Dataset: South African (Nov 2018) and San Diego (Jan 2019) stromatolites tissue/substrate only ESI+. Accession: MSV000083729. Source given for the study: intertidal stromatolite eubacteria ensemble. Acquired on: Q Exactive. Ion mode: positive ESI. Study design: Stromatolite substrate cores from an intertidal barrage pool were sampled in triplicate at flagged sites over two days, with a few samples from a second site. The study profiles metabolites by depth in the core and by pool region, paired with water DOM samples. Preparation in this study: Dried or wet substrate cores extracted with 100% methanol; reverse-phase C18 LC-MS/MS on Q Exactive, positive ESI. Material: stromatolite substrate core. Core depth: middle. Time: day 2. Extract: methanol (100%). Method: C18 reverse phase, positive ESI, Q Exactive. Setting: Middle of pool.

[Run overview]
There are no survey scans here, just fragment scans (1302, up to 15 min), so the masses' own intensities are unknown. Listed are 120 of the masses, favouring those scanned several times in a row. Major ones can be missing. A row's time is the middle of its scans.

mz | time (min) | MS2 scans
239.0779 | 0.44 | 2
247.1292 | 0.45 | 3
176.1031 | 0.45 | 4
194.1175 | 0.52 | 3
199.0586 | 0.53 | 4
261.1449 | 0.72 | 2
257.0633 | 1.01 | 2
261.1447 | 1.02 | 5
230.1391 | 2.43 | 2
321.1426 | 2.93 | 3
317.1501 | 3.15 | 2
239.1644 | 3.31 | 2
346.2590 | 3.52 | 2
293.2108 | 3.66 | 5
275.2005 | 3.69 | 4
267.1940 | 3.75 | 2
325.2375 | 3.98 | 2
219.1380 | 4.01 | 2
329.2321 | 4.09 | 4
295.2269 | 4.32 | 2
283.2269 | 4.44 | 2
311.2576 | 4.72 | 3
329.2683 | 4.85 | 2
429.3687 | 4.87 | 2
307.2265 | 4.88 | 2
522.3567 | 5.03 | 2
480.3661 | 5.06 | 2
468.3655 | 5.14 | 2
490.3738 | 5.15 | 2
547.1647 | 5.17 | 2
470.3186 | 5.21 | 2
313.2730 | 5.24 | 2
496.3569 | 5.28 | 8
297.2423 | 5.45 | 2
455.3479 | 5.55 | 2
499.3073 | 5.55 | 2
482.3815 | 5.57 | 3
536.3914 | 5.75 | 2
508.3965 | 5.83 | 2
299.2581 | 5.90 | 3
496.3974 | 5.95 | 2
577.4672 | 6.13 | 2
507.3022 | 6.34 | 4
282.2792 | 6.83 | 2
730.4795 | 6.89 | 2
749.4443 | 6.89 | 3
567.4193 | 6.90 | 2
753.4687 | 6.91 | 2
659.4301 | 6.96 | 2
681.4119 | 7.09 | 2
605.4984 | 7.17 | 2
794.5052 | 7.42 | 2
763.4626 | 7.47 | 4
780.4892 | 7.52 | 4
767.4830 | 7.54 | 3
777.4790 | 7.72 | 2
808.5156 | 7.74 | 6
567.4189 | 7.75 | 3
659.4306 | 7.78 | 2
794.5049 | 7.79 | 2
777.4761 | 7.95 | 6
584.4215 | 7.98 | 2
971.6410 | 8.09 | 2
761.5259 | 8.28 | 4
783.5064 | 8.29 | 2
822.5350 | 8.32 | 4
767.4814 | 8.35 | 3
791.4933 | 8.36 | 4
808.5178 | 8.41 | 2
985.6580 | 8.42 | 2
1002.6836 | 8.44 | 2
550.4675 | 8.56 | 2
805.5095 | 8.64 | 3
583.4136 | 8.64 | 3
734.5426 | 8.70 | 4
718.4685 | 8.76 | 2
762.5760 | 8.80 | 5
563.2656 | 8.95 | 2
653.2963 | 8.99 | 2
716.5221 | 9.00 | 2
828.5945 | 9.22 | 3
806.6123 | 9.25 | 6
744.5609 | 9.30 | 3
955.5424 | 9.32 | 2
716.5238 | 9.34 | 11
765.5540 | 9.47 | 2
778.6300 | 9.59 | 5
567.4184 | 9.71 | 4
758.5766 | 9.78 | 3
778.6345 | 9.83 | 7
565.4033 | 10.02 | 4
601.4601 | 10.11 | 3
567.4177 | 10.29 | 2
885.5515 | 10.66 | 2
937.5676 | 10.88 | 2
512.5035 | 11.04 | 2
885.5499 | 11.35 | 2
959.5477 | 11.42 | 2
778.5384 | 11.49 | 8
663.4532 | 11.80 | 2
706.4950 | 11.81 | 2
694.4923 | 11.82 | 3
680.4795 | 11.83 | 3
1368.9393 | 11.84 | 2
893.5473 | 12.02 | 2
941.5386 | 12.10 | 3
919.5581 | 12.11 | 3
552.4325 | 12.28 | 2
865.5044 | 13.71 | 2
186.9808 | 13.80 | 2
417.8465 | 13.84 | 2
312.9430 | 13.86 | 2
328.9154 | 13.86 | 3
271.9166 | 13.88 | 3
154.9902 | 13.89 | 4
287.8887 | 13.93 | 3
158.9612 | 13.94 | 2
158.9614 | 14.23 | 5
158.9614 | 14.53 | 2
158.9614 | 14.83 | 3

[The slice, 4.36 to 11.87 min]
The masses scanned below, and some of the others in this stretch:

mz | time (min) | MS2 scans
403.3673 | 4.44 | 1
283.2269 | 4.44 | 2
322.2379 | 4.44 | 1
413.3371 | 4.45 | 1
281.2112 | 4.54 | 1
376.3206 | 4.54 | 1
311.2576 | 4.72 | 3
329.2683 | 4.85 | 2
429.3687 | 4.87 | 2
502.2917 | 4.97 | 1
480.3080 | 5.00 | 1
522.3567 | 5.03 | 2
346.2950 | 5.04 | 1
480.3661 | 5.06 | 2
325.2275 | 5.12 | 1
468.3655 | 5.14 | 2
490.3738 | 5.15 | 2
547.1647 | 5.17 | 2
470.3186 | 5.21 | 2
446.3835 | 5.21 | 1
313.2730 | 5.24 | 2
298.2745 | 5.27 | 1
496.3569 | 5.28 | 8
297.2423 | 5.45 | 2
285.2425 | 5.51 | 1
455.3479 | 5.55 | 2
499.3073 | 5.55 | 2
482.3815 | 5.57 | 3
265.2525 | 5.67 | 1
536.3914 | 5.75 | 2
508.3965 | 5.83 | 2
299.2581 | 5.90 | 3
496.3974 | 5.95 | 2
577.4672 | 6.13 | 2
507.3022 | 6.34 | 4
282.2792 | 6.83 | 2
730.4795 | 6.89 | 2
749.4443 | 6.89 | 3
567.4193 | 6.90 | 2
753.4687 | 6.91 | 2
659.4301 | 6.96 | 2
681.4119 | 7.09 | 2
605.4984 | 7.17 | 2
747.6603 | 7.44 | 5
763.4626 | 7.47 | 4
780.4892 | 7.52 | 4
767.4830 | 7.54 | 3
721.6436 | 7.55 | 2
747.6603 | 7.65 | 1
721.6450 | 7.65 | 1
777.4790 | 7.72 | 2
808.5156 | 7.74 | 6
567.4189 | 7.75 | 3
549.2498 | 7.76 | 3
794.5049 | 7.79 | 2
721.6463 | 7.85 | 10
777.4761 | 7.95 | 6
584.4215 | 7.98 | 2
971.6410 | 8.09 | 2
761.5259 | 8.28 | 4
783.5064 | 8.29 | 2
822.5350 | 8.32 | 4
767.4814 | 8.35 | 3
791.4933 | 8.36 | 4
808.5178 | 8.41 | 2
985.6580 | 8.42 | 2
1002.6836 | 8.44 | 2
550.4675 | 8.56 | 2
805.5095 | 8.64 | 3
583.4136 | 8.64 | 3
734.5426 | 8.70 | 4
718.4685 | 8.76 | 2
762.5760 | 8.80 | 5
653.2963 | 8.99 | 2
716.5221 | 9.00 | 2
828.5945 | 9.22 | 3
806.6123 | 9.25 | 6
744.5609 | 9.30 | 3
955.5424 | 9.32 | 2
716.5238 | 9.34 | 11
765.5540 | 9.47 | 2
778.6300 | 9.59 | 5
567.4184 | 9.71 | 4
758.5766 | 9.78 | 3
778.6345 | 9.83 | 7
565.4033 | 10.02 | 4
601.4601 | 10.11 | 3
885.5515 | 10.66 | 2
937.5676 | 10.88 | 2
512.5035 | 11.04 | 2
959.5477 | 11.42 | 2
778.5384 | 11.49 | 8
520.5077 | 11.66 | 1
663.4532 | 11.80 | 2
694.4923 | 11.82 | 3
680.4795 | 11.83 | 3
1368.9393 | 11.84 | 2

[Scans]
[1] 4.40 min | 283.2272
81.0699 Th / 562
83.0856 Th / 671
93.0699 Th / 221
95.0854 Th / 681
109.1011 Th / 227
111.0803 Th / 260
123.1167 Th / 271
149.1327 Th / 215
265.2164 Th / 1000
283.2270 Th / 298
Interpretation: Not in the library, but it fragments like FA 16:1 offset by +27.9949 = +CO. So [M+H]+ of C17H30O3. The link is tentative.
Assigned peaks: m/z 283.2270 C17H31O3+ precursor | m/z 265.2164 C17H29O2+ (loss of H2O) | m/z 149.1327 C11H17+ | m/z 123.1167 C9H15+ | m/z 111.0803 C7H11O+ | m/z 109.1011 C8H13+ | m/z 95.0854 C7H11+ | m/z 93.0699 C7H9+ | m/z 83.0856 C6H11+ | m/z 81.0699 C6H9+

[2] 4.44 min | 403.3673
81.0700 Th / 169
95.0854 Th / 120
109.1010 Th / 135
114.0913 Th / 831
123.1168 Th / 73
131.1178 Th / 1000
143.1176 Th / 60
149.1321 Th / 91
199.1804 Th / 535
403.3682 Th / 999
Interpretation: Ion C26H47N2O+, likely [M+H]+ of C26H46N2O; structure open. Class: Prenol lipids.
Ranked candidates for C26H46N2O [M+H]+: CC(=O)NCCCCN(CC=C(C)C)CC=C(C)CCC=C(C)CCC=C(C)C (in silico) (16%) | not listed (84%)
Assigned peaks: m/z 403.3682 C26H47N2O+ precursor | m/z 199.1804 C11H23N2O+ | m/z 149.1321 C11H17+ | m/z 143.1176 C7H15N2O+ | m/z 131.1178 C6H15N2O+ | m/z 123.1168 C9H15+ | m/z 114.0913 C6H12NO+ | m/z 109.1010 C8H13+ | m/z 95.0854 C7H11+ | m/z 81.0700 C6H9+

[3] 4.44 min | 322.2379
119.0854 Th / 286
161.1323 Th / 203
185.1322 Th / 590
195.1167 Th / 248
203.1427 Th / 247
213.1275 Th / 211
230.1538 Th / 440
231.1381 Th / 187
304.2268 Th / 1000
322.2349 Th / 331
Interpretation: Ion C19H32NO3+, likely [M+H]+ of C19H31NO3; structure open.
Assigned peaks: m/z 322.2349 C19H32NO3+ precursor | m/z 304.2268 C19H30NO2+ (loss of H2O) | m/z 203.1427 C14H19O+ | m/z 161.1323 C12H17+ | m/z 119.0854 C9H11+

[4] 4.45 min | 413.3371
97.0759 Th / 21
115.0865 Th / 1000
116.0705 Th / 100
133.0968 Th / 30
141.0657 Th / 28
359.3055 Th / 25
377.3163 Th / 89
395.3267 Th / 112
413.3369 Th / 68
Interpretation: Ion C23H45N2O4+, likely [M+H]+ of C23H44N2O4; structure open. Class: Carboxylic acids and derivatives.
Assigned peaks: m/z 413.3369 C23H45N2O4+ precursor | m/z 395.3267 C23H43N2O3+ (loss of H2O) | m/z 377.3163 C23H41N2O2+ (loss of 2 H2O) | m/z 116.0705 C5H10NO2+ | m/z 115.0865 C5H11N2O+

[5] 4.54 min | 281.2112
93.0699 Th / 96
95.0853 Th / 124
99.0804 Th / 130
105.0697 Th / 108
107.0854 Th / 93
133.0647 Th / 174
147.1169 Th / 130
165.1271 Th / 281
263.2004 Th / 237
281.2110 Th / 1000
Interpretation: The ion is C17H29O3+.
Assigned peaks: m/z 281.2110 C17H29O3+ precursor | m/z 263.2004 C17H27O2+ (loss of H2O) | m/z 165.1271 C11H17O+ | m/z 147.1169 C11H15+ | m/z 133.0647 C9H9O+ | m/z 107.0854 C8H11+ | m/z 105.0697 C8H9+ | m/z 99.0804 C6H11O+ | m/z 95.0853 C7H11+ | m/z 93.0699 C7H9+

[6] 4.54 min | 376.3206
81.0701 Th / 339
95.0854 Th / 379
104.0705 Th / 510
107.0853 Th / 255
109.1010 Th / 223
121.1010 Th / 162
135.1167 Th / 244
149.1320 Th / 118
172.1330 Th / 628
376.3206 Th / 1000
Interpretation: Ion C24H42NO2+, likely [M+H]+ of C24H41NO2; structure open.
Assigned peaks: m/z 376.3206 C24H42NO2+ precursor | m/z 172.1330 C9H18NO2+ | m/z 149.1320 C11H17+ | m/z 135.1167 C10H15+ | m/z 121.1010 C9H13+ | m/z 109.1010 C8H13+ | m/z 107.0853 C8H11+ | m/z 104.0705 C4H10NO2+ | m/z 95.0854 C7H11+ | m/z 81.0701 C6H9+

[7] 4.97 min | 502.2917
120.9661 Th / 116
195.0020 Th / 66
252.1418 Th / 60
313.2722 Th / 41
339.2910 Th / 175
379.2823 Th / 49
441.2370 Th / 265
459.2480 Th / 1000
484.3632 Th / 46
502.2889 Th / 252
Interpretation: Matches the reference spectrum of LPE 18:1: C23H46NO7P, ion [M+Na]+. (lysophosphatidylethanolamine).
Assigned peaks: m/z 502.2889 C23H46NNaO7P+ precursor | m/z 459.2480 C21H41NaO7P+ (loss of C2H5N) | m/z 441.2370 C21H39NaO6P+ (loss of C2H7NO) | m/z 379.2823 C21H40NaO4+ | m/z 195.0020 C3H9NaO6P+

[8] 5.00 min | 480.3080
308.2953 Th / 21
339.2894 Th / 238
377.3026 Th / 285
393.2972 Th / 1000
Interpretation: Elutes with scan 7, and the two masses fit one molecule, C23H46NO7P, as [M+Na]+ there and [M+H]+ here. That would make the ion C23H47NO7P+.

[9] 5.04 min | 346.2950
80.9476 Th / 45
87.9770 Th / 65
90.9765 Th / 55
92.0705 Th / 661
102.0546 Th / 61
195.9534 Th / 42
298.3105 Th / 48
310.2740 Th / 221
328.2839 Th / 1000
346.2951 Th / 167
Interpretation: Ion C19H40NO4+, likely [M+H]+ of C19H39NO4; structure open.
Ranked candidates for C19H39NO4 [M+H]+: CCCCCCCCCCCCCCC(O)C(=O)NC(CO)CO (in silico) (14%) | not listed (86%)
Assigned peaks: m/z 346.2951 C19H40NO4+ precursor | m/z 328.2839 C19H38NO3+ (loss of H2O) | m/z 310.2740 C19H36NO2+ (loss of 2 H2O) | m/z 102.0546 C4H8NO2+ | m/z 92.0705 C3H10NO2+

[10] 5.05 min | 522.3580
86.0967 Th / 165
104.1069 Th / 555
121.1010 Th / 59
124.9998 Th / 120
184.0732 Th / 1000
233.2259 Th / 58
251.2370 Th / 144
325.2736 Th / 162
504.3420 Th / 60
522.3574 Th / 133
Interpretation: The ion is C26H53NO7P+. Class: Glycerophospholipids.
Assigned peaks: m/z 522.3574 C26H53NO7P+ precursor | m/z 325.2736 C20H37O3+ | m/z 251.2370 C17H31O+ | m/z 233.2259 C17H29+ | m/z 184.0732 C5H15NO4P+ | m/z 124.9998 C2H6O4P+ | m/z 121.1010 C9H13+ | m/z 104.1069 C5H14NO+ | m/z 86.0967 C5H12N+

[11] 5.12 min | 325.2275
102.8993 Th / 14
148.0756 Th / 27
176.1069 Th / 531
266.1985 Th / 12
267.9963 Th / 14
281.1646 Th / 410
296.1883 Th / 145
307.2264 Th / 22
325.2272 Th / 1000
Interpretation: The ion is C21H29N2O+. Class: Benzene and substituted derivatives.
Assigned peaks: m/z 325.2272 C21H29N2O+ precursor | m/z 296.1883 C19H24N2O+• | m/z 281.1646 C18H21N2O+ (loss of C3H8) | m/z 176.1069 C11H14NO+ | m/z 148.0756 C9H10NO+

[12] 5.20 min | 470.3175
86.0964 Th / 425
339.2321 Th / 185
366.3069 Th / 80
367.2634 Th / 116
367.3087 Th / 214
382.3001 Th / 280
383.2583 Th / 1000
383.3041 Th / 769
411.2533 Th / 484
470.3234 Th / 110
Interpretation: Small ions: 86.0964 C5H12N+. Often a marker: 86.0964 (leucine or isoleucine immonium); isomers are possible.

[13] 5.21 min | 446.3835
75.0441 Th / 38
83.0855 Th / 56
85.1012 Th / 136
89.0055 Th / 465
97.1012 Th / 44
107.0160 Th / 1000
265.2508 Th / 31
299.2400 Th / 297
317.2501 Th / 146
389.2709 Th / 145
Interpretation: Small ions: 85.1012 C6H13+, 83.0855 C6H11+.

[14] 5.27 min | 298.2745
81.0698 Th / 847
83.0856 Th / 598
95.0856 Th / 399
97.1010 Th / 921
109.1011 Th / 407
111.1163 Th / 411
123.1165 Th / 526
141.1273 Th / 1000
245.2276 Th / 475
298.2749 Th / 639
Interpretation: The ion is C18H36NO2+. Class: Fatty Acyls.
Assigned peaks: m/z 298.2749 C18H36NO2+ precursor | m/z 141.1273 C9H17O+ | m/z 123.1165 C9H15+ | m/z 111.1163 C8H15+ | m/z 109.1011 C8H13+ | m/z 97.1010 C7H13+ | m/z 95.0856 C7H11+ | m/z 83.0856 C6H11+ | m/z 81.0698 C6H9+

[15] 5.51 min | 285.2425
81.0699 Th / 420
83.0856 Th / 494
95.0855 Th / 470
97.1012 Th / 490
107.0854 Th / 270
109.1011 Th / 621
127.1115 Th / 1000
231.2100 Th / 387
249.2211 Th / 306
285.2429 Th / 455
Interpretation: The ion is C17H33O3+.
Assigned peaks: m/z 285.2429 C17H33O3+ precursor | m/z 249.2211 C17H29O+ (loss of 2 H2O) | m/z 231.2100 C17H27+ (loss of 3 H2O) | m/z 127.1115 C8H15O+ | m/z 109.1011 C8H13+ | m/z 107.0854 C8H11+ | m/z 97.1012 C7H13+ | m/z 95.0855 C7H11+ | m/z 83.0856 C6H11+ | m/z 81.0699 C6H9+

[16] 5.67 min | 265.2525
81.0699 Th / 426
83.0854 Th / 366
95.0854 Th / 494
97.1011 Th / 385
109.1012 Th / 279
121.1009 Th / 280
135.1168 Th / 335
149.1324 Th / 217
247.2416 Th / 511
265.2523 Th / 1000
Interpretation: FA 18:1, C18H34O2, [M+H-H2O]+ (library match). Compound class: fatty acid.
Assigned peaks: m/z 265.2523 C18H33O+ precursor | m/z 247.2416 C18H31+ (loss of H2O) | m/z 149.1324 C11H17+ | m/z 135.1168 C10H15+ | m/z 121.1009 C9H13+ | m/z 109.1012 C8H13+ | m/z 97.1011 C7H13+ | m/z 95.0854 C7H11+ | m/z 83.0854 C6H11+ | m/z 81.0699 C6H9+

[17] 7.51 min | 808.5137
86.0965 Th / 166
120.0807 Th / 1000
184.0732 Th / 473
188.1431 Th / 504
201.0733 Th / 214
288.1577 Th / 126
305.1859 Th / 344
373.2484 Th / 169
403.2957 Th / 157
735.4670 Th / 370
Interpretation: Tentatively the lipid PS 38:6 (C44H74NO10P, [M+H]+). This scan alone may not settle the call.
Assigned peaks: m/z 403.2957 C22H44O4P+ | m/z 373.2484 C20H38O4P+ | m/z 288.1577 C10H27NO6P+ | m/z 188.1431 C13H18N+ | m/z 184.0732 C5H15NO4P+ | m/z 120.0807 C8H10N+ | m/z 86.0965 C5H12N+

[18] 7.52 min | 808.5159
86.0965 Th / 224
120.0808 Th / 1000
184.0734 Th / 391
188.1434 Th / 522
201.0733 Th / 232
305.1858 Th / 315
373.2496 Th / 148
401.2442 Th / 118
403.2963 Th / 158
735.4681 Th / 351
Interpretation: Tentatively the lipid PS 38:6 (C44H74NO10P, [M+H]+). This scan alone may not settle the call.
Assigned peaks: m/z 403.2963 C22H44O4P+ | m/z 401.2442 C21H38O5P+ | m/z 373.2496 C20H38O4P+ | m/z 188.1434 C13H18N+ | m/z 184.0734 C5H15NO4P+ | m/z 120.0808 C8H10N+ | m/z 86.0965 C5H12N+

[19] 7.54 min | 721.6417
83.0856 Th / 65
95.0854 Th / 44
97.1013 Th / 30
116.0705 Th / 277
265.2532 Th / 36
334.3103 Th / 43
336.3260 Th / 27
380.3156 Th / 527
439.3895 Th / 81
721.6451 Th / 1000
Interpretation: Small ions: 116.0705 C5H10NO2+, 97.1013 C7H13+, 95.0854 C7H11+, 83.0856 C6H11+. Ranked ion formulas (unconfirmed): C44H85N2O5+, score 0.09.

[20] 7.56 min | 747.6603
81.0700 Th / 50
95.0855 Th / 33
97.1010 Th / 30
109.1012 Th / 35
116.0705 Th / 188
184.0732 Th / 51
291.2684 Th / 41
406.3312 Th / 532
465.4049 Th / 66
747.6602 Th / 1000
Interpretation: Small ions: 116.0705 C5H10NO2+, 109.1012 C8H13+, 97.1010 C7H13+, 95.0855 C7H11+, 81.0700 C6H9+. Ranked ion formulas (unconfirmed): C46H87N2O5+, score 0.39.

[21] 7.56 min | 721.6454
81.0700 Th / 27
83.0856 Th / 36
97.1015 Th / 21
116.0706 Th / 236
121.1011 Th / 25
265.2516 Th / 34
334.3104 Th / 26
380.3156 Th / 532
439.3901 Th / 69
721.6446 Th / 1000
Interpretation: Ranked ion formulas (unconfirmed): C44H85N2O5+, score 0.54. If C44H85N2O5+: assigned product ions: 439.3901 C26H51N2O3+, 380.3156 C23H42NO3+, 334.3104 C22H40NO+, 265.2516 C18H33O+, 121.1011 C9H13+, 116.0706 C5H10NO2+, 83.0856 C6H11+, 81.0700 C6H9+.

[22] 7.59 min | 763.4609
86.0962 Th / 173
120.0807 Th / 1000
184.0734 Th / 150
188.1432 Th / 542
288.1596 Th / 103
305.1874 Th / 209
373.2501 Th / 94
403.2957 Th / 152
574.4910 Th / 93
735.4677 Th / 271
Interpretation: Ion C43H63N4O8+, likely [M+H]+ of C43H62N4O8; structure open. Class: Peptidomimetics.
Assigned peaks: m/z 735.4677 C42H63N4O7+ (loss of CO) | m/z 403.2957 C24H39N2O3+ | m/z 305.1874 C20H23N3+• | m/z 288.1596 C17H22NO3+ | m/z 188.1432 C13H18N+ | m/z 120.0807 C8H10N+ | m/z 86.0962 C5H12N+

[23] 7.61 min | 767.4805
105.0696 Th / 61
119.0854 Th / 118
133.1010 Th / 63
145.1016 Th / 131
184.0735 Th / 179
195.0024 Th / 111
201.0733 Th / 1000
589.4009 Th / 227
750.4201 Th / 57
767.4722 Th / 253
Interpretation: Small ions: 145.1016 C11H13+, 133.1010 C10H13+, 119.0854 C9H11+, 105.0696 C8H9+.

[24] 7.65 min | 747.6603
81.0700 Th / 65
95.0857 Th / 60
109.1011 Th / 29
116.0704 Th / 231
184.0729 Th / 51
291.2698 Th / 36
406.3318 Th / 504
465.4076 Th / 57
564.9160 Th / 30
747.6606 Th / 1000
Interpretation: Ranked ion formulas (unconfirmed): C46H87N2O5+, score 0.78. If C46H87N2O5+: fragment formulas: 406.3318 C25H44NO3+, 116.0704 C5H10NO2+, 109.1011 C8H13+, 95.0857 C7H11+, 81.0700 C6H9+.

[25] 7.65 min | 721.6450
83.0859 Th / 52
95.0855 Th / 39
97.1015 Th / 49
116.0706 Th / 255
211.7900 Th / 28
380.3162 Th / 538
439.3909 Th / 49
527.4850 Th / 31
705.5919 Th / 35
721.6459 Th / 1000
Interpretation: Ranked ion formulas (unconfirmed): C44H85N2O5+, score 0.68. If C44H85N2O5+: peaks explained: 439.3909 C26H51N2O3+, 380.3162 C23H42NO3+, 116.0706 C5H10NO2+, 97.1015 C7H13+, 95.0855 C7H11+, 83.0859 C6H11+.

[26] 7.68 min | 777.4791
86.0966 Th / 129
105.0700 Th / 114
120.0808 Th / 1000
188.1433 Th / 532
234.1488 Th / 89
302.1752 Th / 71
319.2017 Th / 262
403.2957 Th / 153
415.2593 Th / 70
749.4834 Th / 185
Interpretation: Ion C44H65N4O8+, likely [M+H]+ of C44H64N4O8; structure open. Class: Peptidomimetics.
Assigned peaks: m/z 749.4834 C43H65N4O7+ (loss of CO) | m/z 415.2593 C24H35N2O4+ | m/z 403.2957 C24H39N2O3+ | m/z 319.2017 C18H27N2O3+ | m/z 302.1752 C18H24NO3+ | m/z 234.1488 C14H20NO2+ | m/z 188.1433 C13H18N+ | m/z 120.0808 C8H10N+ | m/z 105.0700 C8H9+ | m/z 86.0966 C5H12N+

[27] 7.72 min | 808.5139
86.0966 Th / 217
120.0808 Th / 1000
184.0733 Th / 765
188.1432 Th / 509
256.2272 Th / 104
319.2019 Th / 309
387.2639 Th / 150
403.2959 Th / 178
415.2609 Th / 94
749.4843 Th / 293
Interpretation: Tentatively the lipid PS 38:6 (C44H74NO10P, [M+H]+). This scan alone may not settle the call.
Assigned peaks: m/z 415.2609 C22H40O5P+ | m/z 403.2959 C22H44O4P+ | m/z 319.2019 C16H32O4P+ | m/z 256.2272 C15H30NO2+ | m/z 188.1432 C13H18N+ | m/z 184.0733 C5H15NO4P+ | m/z 120.0808 C8H10N+ | m/z 86.0966 C5H12N+

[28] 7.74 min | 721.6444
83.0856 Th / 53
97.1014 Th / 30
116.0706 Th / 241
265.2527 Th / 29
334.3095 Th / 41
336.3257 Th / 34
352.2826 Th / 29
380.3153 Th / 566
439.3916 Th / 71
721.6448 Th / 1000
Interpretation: Ranked ion formulas (unconfirmed): C44H85N2O5+, score 0.77. If C44H85N2O5+: fragments: 380.3153 C23H42NO3+, 336.3257 C22H42NO+, 334.3095 C22H40NO+, 265.2527 C18H33O+, 116.0706 C5H10NO2+, 97.1014 C7H13+, 83.0856 C6H11+.

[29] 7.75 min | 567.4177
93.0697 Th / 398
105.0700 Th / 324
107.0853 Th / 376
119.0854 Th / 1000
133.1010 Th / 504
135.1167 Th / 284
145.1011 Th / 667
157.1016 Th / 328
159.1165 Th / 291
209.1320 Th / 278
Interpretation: Ion C40H55O2+, likely [M+H]+ of C40H54O2; structure open. Class: Prenol lipids.
Ranked candidates for C40H54O2 [M+H]+: Diatoxanthin, CC(C#CC1=C(C)CC(O)CC1(C)C)=CC=CC(C)=CC=CC=C(C)C=CC=C(C)C=CC1=C(C)CC(O)CC1(C)C (11%) | not listed (89%)
Assigned peaks: m/z 209.1320 C16H17+ | m/z 159.1165 C12H15+ | m/z 157.1016 C12H13+ | m/z 145.1011 C11H13+ | m/z 135.1167 C10H15+ | m/z 133.1010 C10H13+ | m/z 119.0854 C9H11+ | m/z 107.0853 C8H11+ | m/z 105.0700 C8H9+ | m/z 93.0697 C7H9+

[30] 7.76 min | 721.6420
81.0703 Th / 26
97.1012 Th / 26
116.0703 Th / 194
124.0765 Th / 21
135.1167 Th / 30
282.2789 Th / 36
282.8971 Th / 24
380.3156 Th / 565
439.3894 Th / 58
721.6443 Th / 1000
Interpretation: Small ions: 135.1167 C10H15+, 116.0703 C5H10NO2+. Ranked ion formulas (unconfirmed): C44H85N2O5+, score 0.11.

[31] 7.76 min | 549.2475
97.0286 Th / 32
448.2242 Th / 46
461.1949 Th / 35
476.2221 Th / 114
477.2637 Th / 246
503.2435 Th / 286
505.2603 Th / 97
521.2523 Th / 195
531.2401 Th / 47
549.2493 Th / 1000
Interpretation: Tentative composition C33H33N4O4+.
Ranked candidates for C33H32N4O4 [M+H]+: C=Cc1c(C)c2cc3nc4c5c6[nH]c(cc7nc(cc1[nH]2)C(C)=C7CC)c(C)c6C(=O)OC5(O)C(=O)CCC4C3C (9%) | C=CC1=C(C)c2cc3[nH]c(c4c5[nH]c(cc6nc(cc1n2)C(C)=C6CC)c(C)c5C(=O)OC4=O)C(CCC=O)C3C (in silico) (5%) | not listed (86%)
Assigned peaks: m/z 549.2493 C33H33N4O4+ precursor | m/z 531.2401 C33H31N4O3+ (loss of H2O) | m/z 521.2523 C32H33N4O3+ (loss of CO) | m/z 505.2603 C32H33N4O2+ (loss of CO2) | m/z 503.2435 C32H31N4O2+ (loss of CH2O2) | m/z 477.2637 C31H33N4O+ (loss of C2O3) | m/z 476.2221 C32H30NO3+ (loss of CH3N3O) | m/z 461.1949 C29H25N4O2+ (loss of C4H8O2) | m/z 97.0286 C5H5O2+

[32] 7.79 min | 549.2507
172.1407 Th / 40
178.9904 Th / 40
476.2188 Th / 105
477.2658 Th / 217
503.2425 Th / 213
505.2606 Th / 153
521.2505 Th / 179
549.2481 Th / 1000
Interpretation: Tentative composition C33H33N4O4+.
Ranked candidates for C33H32N4O4 [M+H]+: C=Cc1c(C)c2cc3nc4c5c6[nH]c(cc7nc(cc1[nH]2)C(C)=C7CC)c(C)c6C(=O)OC5(O)C(=O)CCC4C3C (9%) | C=CC1=C(C)c2cc3[nH]c(c4c5[nH]c(cc6nc(cc1n2)C(C)=C6CC)c(C)c5C(=O)OC4=O)C(CCC=O)C3C (in silico) (5%) | not listed (86%)
Assigned peaks: m/z 549.2481 C33H33N4O4+ precursor | m/z 505.2606 C32H33N4O2+ (loss of CO2) | m/z 503.2425 C32H31N4O2+ (loss of CH2O2) | m/z 477.2658 C31H33N4O+ (loss of C2O3) | m/z 476.2188 C30H28N4O2+•

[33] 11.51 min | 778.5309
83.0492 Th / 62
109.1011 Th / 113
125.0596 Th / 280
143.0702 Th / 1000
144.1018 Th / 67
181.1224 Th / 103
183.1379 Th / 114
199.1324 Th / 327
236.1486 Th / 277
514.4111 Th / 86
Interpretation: Small ions: 144.1018 C7H14NO2+, 143.0702 C7H11O3+, 125.0596 C7H9O2+, 109.1011 C8H13+, 83.0492 C5H7O+.

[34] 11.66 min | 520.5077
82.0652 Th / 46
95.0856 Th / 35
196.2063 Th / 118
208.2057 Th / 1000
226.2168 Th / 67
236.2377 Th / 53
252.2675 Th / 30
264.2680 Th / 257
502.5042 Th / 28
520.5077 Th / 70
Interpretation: Likely the lipid Cer 34:1;O2 (C34H67NO3, [M+H-H2O]+).
Assigned peaks: m/z 520.5077 C34H66NO2+ precursor | m/z 264.2680 C18H34N+ | m/z 236.2377 C16H30N+ | m/z 226.2168 C14H28NO+ | m/z 208.2057 C14H26N+ | m/z 196.2063 C13H26N+ | m/z 82.0652 C5H8N+

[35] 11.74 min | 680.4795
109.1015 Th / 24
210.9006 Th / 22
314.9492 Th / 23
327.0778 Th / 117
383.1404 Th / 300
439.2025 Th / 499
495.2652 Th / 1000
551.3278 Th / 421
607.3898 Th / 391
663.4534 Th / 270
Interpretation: Likely Tris(2,4-di-tert-butylphenyl)phosphate, CC(C)(C)c1ccc(OP(=O)(Oc2ccc(C(C)(C)C)cc2C(C)(C)C)Oc2ccc(C(C)(C)C)cc2C(C)(C)C)c(C(C)(C)C)c1 (C42H63O4P, [M+NH4]+). Class: Organic phosphoric acids and derivatives.
Ranked candidates for C42H63O4P [M+NH4]+: Tris(2,4-di-tert-butylphenyl)phosphate, CC(C)(C)c1ccc(OP(=O)(Oc2ccc(C(C)(C)C)cc2C(C)(C)C)Oc2ccc(C(C)(C)C)cc2C(C)(C)C)c(C(C)(C)C)c1 (84%) | not listed (16%)
Assigned peaks: m/z 663.4534 C42H64O4P+ (loss of NH3) | m/z 607.3898 C38H56O4P+ (loss of C4H11N) | m/z 551.3278 C34H48O4P+ | m/z 495.2652 C30H40O4P+ | m/z 439.2025 C26H32O4P+ | m/z 383.1404 C22H24O4P+ | m/z 327.0778 C18H16O4P+

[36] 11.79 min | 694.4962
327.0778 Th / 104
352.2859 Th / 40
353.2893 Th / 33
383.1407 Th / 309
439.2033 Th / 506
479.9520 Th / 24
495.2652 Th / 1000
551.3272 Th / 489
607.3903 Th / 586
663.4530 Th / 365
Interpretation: Neutral losses: CH5N to 663.4530. Ranked ion formulas (unconfirmed): C43H69NO4P+, score 0.14.

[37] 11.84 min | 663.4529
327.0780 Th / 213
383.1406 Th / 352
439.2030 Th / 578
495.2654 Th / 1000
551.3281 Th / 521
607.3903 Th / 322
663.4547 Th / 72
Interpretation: Comes out with scan 35, and the two masses fit one molecule, C42H63O4P, as [M+NH4]+ there and [M+H]+ here. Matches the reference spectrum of Tris(2,4-di-tert-butylphenyl)phosphate. Formula C42H63O4P, ion [M+H]+, structure CC(C)(C)c1ccc(OP(=O)(Oc2ccc(C(C)(C)C)cc2C(C)(C)C)Oc2ccc(C(C)(C)C)cc2C(C)(C)C)c(C(C)(C)C)c1.
Assigned peaks: m/z 663.4547 C42H64O4P+ precursor | m/z 607.3903 C38H56O4P+ (loss of C4H8) | m/z 551.3281 C34H48O4P+ | m/z 495.2654 C30H40O4P+ | m/z 439.2030 C26H32O4P+ | m/z 383.1406 C22H24O4P+

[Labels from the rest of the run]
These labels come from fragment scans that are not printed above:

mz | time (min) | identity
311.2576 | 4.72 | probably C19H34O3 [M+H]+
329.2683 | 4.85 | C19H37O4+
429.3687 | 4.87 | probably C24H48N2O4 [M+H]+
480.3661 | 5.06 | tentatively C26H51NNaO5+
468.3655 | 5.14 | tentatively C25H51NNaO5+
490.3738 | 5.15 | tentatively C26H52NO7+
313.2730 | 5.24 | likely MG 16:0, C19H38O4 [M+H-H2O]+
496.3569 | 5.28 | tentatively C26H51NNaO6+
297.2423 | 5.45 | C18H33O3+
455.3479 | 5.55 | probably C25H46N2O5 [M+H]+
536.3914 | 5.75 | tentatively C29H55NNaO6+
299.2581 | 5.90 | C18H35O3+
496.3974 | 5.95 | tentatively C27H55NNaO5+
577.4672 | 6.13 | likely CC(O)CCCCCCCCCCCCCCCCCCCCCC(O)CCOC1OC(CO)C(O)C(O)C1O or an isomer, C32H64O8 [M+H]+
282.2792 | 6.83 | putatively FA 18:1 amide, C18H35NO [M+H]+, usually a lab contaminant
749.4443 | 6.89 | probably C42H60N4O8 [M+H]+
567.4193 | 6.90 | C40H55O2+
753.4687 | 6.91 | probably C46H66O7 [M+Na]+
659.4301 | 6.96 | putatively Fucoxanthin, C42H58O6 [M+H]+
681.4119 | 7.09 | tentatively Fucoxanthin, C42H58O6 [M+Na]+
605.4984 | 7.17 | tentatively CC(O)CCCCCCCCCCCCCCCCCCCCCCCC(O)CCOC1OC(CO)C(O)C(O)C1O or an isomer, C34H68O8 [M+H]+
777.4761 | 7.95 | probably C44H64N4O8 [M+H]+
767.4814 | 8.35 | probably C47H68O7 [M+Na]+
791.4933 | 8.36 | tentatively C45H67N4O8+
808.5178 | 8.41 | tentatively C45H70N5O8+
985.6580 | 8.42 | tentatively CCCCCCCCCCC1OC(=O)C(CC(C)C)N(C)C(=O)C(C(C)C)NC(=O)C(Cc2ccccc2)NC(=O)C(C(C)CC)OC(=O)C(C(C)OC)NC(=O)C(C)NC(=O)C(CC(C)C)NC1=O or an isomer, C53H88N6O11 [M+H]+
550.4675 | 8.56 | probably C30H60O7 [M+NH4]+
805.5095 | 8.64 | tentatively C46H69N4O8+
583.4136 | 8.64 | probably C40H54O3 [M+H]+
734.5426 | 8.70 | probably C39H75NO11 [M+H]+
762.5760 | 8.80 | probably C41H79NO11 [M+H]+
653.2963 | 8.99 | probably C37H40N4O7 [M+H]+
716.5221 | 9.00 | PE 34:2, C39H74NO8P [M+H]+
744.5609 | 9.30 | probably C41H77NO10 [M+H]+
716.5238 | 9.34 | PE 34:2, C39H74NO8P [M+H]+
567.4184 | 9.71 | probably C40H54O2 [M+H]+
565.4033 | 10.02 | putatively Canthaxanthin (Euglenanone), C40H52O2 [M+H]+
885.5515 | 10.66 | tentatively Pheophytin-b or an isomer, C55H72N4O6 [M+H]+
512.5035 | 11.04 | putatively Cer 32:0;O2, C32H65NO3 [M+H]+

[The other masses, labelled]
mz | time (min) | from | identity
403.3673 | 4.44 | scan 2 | probably C26H46N2O [M+H]+
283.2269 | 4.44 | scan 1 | probably C17H30O3 [M+H]+
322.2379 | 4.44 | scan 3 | probably C19H31NO3 [M+H]+
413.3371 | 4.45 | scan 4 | probably C23H44N2O4 [M+H]+
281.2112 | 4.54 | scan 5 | C17H29O3+
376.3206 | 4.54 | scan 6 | probably C24H41NO2 [M+H]+
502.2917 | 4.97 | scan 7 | putatively LPE 18:1, C23H46NO7P [M+Na]+
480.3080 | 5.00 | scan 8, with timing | probably [M+H]+ of the molecule that gives 502.2917 (putatively LPE 18:1)
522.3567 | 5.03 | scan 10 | C26H53NO7P+
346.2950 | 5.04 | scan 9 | probably C19H39NO4 [M+H]+
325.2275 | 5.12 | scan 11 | C21H29N2O+
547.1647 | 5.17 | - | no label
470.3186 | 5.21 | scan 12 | no label
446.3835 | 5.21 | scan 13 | no label
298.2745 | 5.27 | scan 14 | C18H36NO2+
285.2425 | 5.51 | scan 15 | C17H33O3+
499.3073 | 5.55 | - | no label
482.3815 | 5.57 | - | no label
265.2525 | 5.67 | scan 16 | putatively FA 18:1, C18H34O2 [M+H-H2O]+
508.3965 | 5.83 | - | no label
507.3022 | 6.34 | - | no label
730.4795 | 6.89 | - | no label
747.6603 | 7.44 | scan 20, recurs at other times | no label (perhaps background, or a peak's tail)
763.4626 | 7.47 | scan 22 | probably C43H62N4O8 [M+H]+
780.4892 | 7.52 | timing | probably [M+NH4]+ of the molecule that gives 763.4626 (C43H62N4O8)
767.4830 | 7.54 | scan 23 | no label
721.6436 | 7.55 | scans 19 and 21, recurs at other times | no label (perhaps background, or a peak's tail)
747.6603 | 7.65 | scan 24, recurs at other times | no label (perhaps background, or a peak's tail)
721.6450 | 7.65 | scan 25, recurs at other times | no label (perhaps background, or a peak's tail)
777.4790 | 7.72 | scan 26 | probably C44H64N4O8 [M+H]+
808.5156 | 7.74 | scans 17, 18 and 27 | tentatively PS 38:6, C44H74NO10P [M+H]+
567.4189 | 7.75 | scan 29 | probably C40H54O2 [M+H]+
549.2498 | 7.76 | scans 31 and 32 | tentatively C33H33N4O4+
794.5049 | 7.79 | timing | probably [M+NH4]+ of the molecule that gives 777.4790 (C44H64N4O8)
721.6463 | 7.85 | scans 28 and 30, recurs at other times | no label (perhaps background, or a peak's tail)
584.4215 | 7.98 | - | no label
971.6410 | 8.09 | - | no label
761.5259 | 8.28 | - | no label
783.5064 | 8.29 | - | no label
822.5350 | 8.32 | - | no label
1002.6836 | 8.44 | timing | probably [M+NH4]+ of the molecule that gives 985.6580 (C53H88N6O11)
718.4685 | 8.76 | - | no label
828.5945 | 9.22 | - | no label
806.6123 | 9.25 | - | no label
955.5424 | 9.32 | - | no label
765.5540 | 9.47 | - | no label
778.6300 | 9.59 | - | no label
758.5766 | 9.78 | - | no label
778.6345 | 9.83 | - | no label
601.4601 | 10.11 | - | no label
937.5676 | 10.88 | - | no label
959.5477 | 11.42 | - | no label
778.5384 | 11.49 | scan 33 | no label
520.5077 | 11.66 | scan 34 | likely Cer 34:1;O2, C34H67NO3 [M+H-H2O]+
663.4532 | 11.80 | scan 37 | putatively Tris(2,4-di-tert-butylphenyl)phosphate, C42H63O4P [M+H]+, usually a lab contaminant
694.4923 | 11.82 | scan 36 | no label
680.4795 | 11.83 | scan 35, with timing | probably [M+NH4]+ of the molecule that gives 663.4532 (putatively Tris(2,4-di-tert-butylphenyl)phosphate), usually a lab contaminant
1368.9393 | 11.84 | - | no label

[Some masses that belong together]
- At 4.97 min, 2 masses probably come from one molecule, putatively LPE 18:1 (C23H46NO7P): 502.2917 [M+Na]+ and 480.3080 [M+H]+.
- At 7.47 min, 2 masses probably come from one molecule, C43H62N4O8: 763.4626 [M+H]+ and 780.4892 [M+NH4]+.
- At 7.72 min, 2 masses probably come from one molecule, C44H64N4O8: 777.4790 [M+H]+ and 794.5049 [M+NH4]+.
- At 8.42 min, 2 masses probably come from one molecule, tentatively CCCCCCCCCCC1OC(=O)C(CC(C)C)N(C)C(=O)C(C(C)C)NC(=O)C(Cc2ccccc2)NC(=O)C(C(C)CC)OC(=O)C(C(C)OC)NC(=O)C(C)NC(=O)C(CC(C)C)NC1=O or an isomer (C53H88N6O11): 985.6580 [M+H]+ and 1002.6836 [M+NH4]+.
- At 11.80 min, 2 masses probably come from one molecule, putatively Tris(2,4-di-tert-butylphenyl)phosphate (C42H63O4P), usually a lab contaminant: 663.4532 [M+H]+ and 680.4795 [M+NH4]+.